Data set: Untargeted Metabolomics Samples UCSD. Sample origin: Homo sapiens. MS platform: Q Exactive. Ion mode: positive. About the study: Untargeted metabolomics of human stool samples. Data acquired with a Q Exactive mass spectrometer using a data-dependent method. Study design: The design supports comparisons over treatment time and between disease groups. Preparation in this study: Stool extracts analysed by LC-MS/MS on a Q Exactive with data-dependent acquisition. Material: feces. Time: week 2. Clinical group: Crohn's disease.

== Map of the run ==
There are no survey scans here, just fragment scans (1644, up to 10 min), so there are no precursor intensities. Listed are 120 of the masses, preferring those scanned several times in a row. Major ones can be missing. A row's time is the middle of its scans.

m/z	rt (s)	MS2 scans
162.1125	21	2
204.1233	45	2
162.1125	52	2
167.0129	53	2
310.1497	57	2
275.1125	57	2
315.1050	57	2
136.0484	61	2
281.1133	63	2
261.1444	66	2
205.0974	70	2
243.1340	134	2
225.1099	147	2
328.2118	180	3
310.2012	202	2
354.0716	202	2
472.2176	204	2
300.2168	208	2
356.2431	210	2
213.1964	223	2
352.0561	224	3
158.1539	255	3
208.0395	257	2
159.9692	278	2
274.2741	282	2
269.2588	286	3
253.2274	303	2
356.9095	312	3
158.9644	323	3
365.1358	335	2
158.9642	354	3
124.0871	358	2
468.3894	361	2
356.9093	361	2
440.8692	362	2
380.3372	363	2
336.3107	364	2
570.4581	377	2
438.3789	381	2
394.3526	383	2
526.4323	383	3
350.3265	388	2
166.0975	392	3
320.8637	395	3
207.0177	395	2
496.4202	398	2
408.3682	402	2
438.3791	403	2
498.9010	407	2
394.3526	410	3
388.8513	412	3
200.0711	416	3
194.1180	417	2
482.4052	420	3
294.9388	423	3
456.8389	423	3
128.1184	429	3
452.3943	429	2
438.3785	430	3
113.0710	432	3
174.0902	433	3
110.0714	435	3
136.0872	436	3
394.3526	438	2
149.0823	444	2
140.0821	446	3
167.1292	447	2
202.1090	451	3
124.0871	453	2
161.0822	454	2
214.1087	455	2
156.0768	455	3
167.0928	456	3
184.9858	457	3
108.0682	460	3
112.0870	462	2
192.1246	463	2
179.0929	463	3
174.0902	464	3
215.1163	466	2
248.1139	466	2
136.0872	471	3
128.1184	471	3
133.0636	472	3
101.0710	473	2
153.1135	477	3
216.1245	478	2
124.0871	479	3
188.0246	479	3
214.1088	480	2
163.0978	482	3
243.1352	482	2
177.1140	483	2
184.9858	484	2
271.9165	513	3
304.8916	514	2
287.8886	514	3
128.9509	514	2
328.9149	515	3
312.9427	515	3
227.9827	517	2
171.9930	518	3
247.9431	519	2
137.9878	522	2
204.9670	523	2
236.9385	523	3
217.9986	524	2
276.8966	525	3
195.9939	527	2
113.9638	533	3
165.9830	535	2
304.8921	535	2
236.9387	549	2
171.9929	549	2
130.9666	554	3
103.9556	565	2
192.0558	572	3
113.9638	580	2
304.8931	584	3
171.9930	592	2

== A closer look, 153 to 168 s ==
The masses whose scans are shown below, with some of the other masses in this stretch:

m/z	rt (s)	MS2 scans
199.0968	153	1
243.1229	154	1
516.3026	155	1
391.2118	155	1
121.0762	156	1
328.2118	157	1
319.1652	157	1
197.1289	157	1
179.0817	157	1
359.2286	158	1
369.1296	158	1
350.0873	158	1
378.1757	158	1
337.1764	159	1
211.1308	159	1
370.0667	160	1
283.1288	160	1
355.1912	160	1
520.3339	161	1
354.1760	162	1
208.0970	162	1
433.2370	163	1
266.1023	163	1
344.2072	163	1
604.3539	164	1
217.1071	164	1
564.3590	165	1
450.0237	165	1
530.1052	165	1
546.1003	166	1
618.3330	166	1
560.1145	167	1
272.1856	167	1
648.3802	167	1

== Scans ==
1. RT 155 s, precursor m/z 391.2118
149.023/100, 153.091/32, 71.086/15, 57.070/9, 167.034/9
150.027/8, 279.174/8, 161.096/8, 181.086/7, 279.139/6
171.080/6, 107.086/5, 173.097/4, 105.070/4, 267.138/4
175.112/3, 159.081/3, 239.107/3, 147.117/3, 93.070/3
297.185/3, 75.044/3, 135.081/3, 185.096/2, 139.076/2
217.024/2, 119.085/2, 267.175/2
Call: C22H31O6+; most likely C22H30O6 as [M+H]+. No structure assigned. Confidence 0.77.
Peaks: 279.174 = C20H23O+; 279.139 = C19H19O2+; 181.086 = C10H13O3+; 173.097 = C12H13O+; 171.080 = C12H11O+; 167.034 = C8H7O4+; 161.096 = C11H13O+; 153.091 = C9H13O2+; 149.023 = C8H5O3+; 107.086 = C8H11+; 105.070 = C8H9+; 71.086 = C5H11+; 57.070 = C4H9+

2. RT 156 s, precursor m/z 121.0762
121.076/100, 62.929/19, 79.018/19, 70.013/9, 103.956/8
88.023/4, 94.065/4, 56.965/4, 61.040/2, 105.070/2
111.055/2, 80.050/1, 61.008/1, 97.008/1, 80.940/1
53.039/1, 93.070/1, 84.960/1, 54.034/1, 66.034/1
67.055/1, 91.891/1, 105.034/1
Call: C7H9N2+; most likely C7H8N2 as [M+H]+. No structure assigned.

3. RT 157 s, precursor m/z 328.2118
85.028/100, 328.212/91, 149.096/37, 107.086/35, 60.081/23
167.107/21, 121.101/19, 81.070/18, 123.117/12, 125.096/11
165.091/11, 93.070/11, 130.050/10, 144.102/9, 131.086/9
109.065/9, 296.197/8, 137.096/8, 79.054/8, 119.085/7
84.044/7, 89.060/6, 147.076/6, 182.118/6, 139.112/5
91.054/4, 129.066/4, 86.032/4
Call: acylcarnitine; CAR 10:2;O; C17H29NO5; [M+H]+. The places of the oxygens and of any double bond are not determined.
Peaks: 328.212 = C17H30NO5+ (precursor); 182.118 = C10H16NO2+; 167.107 = C10H15O2+; 165.091 = C10H13O2+; 149.096 = C10H13O+; 144.102 = C7H14NO2+; 139.112 = C9H15O+; 137.096 = C9H13O+; 131.086 = C10H11+; 130.050 = C5H8NO3+; 125.096 = C8H13O+; 123.117 = C9H15+; 121.101 = C9H13+; 119.085 = C9H11+; 109.065 = C7H9O+; 107.086 = C8H11+; 93.070 = C7H9+; 91.054 = C7H7+; 85.028 = C4H5O2+; 84.044 = C4H6NO+; 81.070 = C6H9+; 79.054 = C6H7+; 60.081 = C3H10N+

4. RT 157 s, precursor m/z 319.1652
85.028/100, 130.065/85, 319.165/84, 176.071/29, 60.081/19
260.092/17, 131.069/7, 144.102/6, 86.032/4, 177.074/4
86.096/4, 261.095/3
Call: Likely C[N+](C)(C)CC(CC(=O)[O-])OC(=O)Cc1c[nH]c2ccccc12 (C17H22N2O4, [M+H]+). Confidence 0.72.
Peaks: 319.165 = C17H23N2O4+ (precursor); 260.092 = C14H14NO4+ (C3H9N lost); 176.071 = C10H10NO2+ (piece *OC(=O)Cc1c[nH]c2ccccc12); 144.102 = C7H14NO2+ (piece *C(CC(=O)[O-])C[N+](C)(C)C); 130.065 = C9H8N+ indolylmethyl (quinolinium); 85.028 = C4H5O2+ acylcarnitine marker; 60.081 = C3H10N+ protonated trimethylamine
Chance of each structure for C17H22N2O4 [M+H]+: 72% C[N+](C)(C)CC(CC(=O)[O-])OC(=O)Cc1c[nH]c2ccccc12; 28% none of these

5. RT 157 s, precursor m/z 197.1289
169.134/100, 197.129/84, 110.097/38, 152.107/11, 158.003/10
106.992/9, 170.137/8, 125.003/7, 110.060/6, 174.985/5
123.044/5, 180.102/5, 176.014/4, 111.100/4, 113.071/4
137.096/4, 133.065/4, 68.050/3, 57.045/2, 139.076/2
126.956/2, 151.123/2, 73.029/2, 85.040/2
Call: Ion formula probably C10H17N2O2+. Confidence 0.74.
Peaks: 197.129 = C10H17N2O2+ (precursor); 180.102 = C10H14NO2+ (NH3 lost); 169.134 = C9H17N2O+ (CO lost); 152.107 = C9H14NO+ (CH3NO lost); 123.044 = C7H7O2+ (C3H10N2 lost); 110.097 = C7H12N+ (C3H5NO2 lost); 110.060 = C6H8NO+ (C4H9NO lost)

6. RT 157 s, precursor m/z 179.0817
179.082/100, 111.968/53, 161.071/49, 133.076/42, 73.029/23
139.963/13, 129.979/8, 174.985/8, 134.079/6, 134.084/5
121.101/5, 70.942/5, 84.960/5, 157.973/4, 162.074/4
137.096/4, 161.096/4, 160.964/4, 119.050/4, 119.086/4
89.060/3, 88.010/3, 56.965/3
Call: Ion formula probably C9H11N2O2+. Confidence 0.74.
Peaks: 179.082 = C9H11N2O2+ (precursor); 161.071 = C9H9N2O+ (H2O lost); 134.084 = C8H10N2+•; 133.076 = C8H9N2+ (CH2O2 lost); 119.050 = C8H7O+ (CH4N2O lost); 73.029 = C3H5O2+

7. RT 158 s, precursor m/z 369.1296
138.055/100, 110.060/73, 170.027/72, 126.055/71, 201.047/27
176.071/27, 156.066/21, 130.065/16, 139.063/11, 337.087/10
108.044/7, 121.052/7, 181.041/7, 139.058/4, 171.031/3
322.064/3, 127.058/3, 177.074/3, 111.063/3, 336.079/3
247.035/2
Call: Small ions: 156.066 C7H10NO3+, 138.055 C7H8NO2+, 130.065 C9H8N+, 126.055 C6H8NO2+, 110.060 C6H8NO+, 108.044 C6H6NO+. Possible markers: 130.065 (indole methylene).

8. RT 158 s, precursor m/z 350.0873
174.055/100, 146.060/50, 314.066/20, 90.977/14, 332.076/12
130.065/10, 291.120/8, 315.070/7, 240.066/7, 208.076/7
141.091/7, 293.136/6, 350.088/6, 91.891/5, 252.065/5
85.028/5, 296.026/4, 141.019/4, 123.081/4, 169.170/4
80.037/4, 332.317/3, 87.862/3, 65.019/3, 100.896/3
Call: C16H16NO8+; most likely C16H15NO8 as [M+H]+. No structure assigned. Confidence 0.95.
Peaks: 350.088 = C16H16NO8+ (precursor); 332.076 = C16H14NO7+ (H2O lost); 314.066 = C16H12NO6+ (2 H2O lost); 252.065 = C15H10NO3+; 240.066 = C14H10NO3+; 208.076 = C14H10NO+; 174.055 = C10H8NO2+; 146.060 = C9H8NO+; 141.019 = C6H5O4+; 130.065 = C9H8N+; 85.028 = C4H5O2+

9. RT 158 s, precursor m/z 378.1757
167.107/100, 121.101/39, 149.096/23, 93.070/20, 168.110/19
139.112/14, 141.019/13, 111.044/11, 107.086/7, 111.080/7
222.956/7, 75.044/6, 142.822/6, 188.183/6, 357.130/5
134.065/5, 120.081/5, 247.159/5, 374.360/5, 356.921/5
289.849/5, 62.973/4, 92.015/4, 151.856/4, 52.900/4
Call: C16H28NO9+; most likely C16H24O9 as [M+NH4]+. No structure assigned. Confidence 0.92.
Peaks: 167.107 = C10H15O2+; 149.096 = C10H13O+; 141.019 = C6H5O4+; 139.112 = C9H15O+; 121.101 = C9H13+; 111.080 = C7H11O+; 111.044 = C6H7O2+; 107.086 = C8H11+; 93.070 = C7H9+; 75.044 = C3H7O2+

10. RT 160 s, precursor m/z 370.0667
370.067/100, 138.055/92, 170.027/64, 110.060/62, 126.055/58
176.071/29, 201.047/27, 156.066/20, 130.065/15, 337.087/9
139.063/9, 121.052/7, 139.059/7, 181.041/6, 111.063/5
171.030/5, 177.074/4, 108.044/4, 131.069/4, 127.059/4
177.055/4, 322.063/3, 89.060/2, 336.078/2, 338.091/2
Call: C15H14F2N3O4S+; most likely C15H13F2N3O4S as [M+H]+. No structure assigned. Confidence 0.96. Likely class: Benzimidazoles.
Peaks: 370.067 = C15H14F2N3O4S+ (precursor); 176.071 = C10H10NO2+; 138.055 = C7H8NO2+; 126.055 = C6H8NO2+; 110.060 = C6H8NO+; 108.044 = C6H6NO+

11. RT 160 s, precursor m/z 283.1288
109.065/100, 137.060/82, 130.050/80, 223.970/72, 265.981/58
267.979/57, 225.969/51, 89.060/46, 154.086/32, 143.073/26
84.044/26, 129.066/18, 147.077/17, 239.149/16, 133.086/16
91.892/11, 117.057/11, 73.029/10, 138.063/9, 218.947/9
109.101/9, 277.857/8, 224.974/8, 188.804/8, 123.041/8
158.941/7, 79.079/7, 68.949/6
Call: Composition C13H19N2O5+; not identified further. This ion alone may not settle the call. Confidence 0.94.
Peaks: 154.086 = C8H12NO2+; 147.077 = C5H11N2O3+; 143.073 = C10H9N+•; 137.060 = C8H9O2+; 133.086 = C6H13O3+; 130.050 = C5H8NO3+; 129.066 = C5H9N2O2+; 117.057 = C8H7N+•; 109.101 = C8H13+; 109.065 = C7H9O+; 89.060 = C4H9O2+; 84.044 = C4H6NO+; 73.029 = C3H5O2+

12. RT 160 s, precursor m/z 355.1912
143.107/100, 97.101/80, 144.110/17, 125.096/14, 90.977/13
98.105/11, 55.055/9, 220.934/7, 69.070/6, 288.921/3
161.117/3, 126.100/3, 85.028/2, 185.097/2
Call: Formula candidates: C22H27O4+, score 0.59. Assuming C22H27O4+: peaks explained: 143.107 C8H15O2+, 125.096 C8H13O+, 97.101 C7H13+, 69.070 C5H9+, 55.055 C4H7+.

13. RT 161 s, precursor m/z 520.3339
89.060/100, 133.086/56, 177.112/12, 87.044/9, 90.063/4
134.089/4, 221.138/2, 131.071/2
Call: Neutral formula C22H46O12 ([M+NH4]+); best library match undecaethylene glycol, SMILES C(COCCOCCOCCO)OCCOCCOCCOCCOCCOCCOCCO. Belongs to Organooxygen compounds.
Peaks: 221.138 = C10H21O5+ (piece *CCOCCOCCOCCOCCO); 177.112 = C8H17O4+ (piece *CCOCCOCCOCCO); 133.086 = C6H13O3+ (piece *CCOCCOCCO); 131.071 = C6H11O3+; 89.060 = C4H9O2+ (piece *CCOCCO); 87.044 = C4H7O2+

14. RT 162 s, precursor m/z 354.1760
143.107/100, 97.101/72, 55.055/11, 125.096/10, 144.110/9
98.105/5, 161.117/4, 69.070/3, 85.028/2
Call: C14H28NO9+; most likely C14H24O9 as [M+NH4]+. No structure assigned. Confidence 0.99.
Peaks: 161.117 = C8H17O3+; 143.107 = C8H15O2+; 125.096 = C8H13O+; 97.101 = C7H13+; 55.055 = C4H7+

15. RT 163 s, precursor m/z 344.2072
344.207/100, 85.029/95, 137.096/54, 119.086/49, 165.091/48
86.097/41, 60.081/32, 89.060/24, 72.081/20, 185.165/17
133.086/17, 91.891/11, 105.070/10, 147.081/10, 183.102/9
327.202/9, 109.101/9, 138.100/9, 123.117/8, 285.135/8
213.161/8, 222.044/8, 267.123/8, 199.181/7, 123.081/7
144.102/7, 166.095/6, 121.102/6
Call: Level 3: CAR 10:2;O2 | C17H29NO6 | [M+H]+. The places of the oxygens and of any double bond are not determined.
Peaks: 344.207 = C17H30NO6+ (precursor); 267.123 = C14H19O5+; 183.102 = C10H15O3+; 165.091 = C10H13O2+; 147.081 = C10H11O+; 144.102 = C7H14NO2+; 137.096 = C9H13O+; 133.086 = C6H13O3+; 123.117 = C9H15+; 123.081 = C8H11O+; 121.102 = C9H13+; 119.086 = C9H11+; 109.101 = C8H13+; 105.070 = C8H9+; 89.060 = C4H9O2+; 86.097 = C5H12N+; 85.029 = C4H5O2+; 72.081 = C4H10N+; 60.081 = C3H10N+

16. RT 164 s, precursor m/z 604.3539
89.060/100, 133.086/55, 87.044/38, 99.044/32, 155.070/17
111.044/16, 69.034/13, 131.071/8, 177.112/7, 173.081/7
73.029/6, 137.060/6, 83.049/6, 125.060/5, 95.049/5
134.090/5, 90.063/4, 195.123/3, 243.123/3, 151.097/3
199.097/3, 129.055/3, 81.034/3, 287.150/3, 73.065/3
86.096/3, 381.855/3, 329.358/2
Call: C26H54NO14+; most likely C26H50O14 as [M+NH4]+. No structure assigned. Confidence 0.94.
Peaks: 177.112 = C8H17O4+; 173.081 = C8H13O4+; 155.070 = C8H11O3+; 137.060 = C8H9O2+; 133.086 = C6H13O3+; 131.071 = C6H11O3+; 125.060 = C7H9O2+; 111.044 = C6H7O2+; 99.044 = C5H7O2+; 95.049 = C6H7O+; 89.060 = C4H9O2+; 87.044 = C4H7O2+; 83.049 = C5H7O+; 73.029 = C3H5O2+; 69.034 = C4H5O+

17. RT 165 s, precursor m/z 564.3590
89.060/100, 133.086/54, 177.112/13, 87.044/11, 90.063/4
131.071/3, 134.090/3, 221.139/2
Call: dodecaethylene glycol, C24H50O13, [M+NH4]+, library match (level 2). SMILES OCCOCCOCCOCCOCCOCCOCCOCCOCCOCCOCCOCCO. Belongs to Organic oxygen compounds > Organooxygen compounds.
Peaks: 221.139 = C10H21O5+ (piece *CCOCCOCCOCCOCCO); 177.112 = C8H17O4+ (piece *CCOCCOCCOCCO); 133.086 = C6H13O3+ (piece *CCOCCOCCO); 131.071 = C6H11O3+; 89.060 = C4H9O2+ (piece *CCOCCO); 87.044 = C4H7O2+

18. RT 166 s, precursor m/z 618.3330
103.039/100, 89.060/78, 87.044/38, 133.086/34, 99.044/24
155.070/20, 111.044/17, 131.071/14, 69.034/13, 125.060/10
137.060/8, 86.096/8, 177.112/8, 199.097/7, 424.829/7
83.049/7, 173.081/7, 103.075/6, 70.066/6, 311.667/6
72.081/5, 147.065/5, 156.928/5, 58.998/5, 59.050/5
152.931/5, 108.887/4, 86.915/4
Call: C26H52NO15+; most likely C26H48O15 as [M+NH4]+. No structure assigned. Confidence 0.92. Likely class: Furofurans.
Peaks: 199.097 = C10H15O4+; 177.112 = C8H17O4+; 173.081 = C8H13O4+; 155.070 = C8H11O3+; 147.065 = C6H11O4+; 137.060 = C8H9O2+; 133.086 = C6H13O3+; 131.071 = C6H11O3+; 125.060 = C7H9O2+; 111.044 = C6H7O2+; 103.075 = C5H11O2+; 103.039 = C4H7O3+; 99.044 = C5H7O2+; 89.060 = C4H9O2+; 87.044 = C4H7O2+; 83.049 = C5H7O+; 69.034 = C4H5O+; 59.050 = C3H7O+

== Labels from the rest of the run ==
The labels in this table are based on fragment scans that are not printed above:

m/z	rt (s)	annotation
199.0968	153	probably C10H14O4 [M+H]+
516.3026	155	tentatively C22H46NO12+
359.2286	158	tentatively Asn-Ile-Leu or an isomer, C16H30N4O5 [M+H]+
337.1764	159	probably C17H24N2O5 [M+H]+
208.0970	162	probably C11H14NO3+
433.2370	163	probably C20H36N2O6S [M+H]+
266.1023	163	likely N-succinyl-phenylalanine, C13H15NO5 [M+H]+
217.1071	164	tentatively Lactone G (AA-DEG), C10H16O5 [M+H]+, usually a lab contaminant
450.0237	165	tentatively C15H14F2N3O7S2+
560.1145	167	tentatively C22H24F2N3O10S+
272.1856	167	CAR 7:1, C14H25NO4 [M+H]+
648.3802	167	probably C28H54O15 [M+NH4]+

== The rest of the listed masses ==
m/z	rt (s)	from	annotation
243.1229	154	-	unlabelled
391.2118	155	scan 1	probably C22H30O6 [M+H]+
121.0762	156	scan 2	probably C7H8N2 [M+H]+
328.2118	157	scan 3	CAR 10:2;O, C17H29NO5 [M+H]+
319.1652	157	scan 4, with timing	likely C[N+](C)(C)CC(CC(=O)[O-])OC(=O)Cc1c[nH]c2ccccc12, C17H22N2O4 [M+H]+, though it may just be [M+H-H2O]+ of the molecule that gives 337.1764 (C17H24N2O5)
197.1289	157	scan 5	tentatively C10H17N2O2+
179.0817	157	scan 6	tentatively C9H11N2O2+
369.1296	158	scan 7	unlabelled
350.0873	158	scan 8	probably C16H15NO8 [M+H]+
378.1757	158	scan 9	probably C16H24O9 [M+NH4]+
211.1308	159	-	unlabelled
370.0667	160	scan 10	probably C15H13F2N3O4S [M+H]+
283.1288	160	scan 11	probably C13H19N2O5+
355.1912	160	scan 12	unlabelled
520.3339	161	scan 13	putatively undecaethylene glycol, C22H46O12 [M+NH4]+, usually a lab contaminant
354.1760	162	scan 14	probably C14H24O9 [M+NH4]+
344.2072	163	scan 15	CAR 10:2;O2, C17H29NO6 [M+H]+
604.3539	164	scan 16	probably C26H50O14 [M+NH4]+
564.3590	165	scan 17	putatively dodecaethylene glycol, C24H50O13 [M+NH4]+, usually a lab contaminant
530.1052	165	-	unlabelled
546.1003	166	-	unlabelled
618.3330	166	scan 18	probably C26H48O15 [M+NH4]+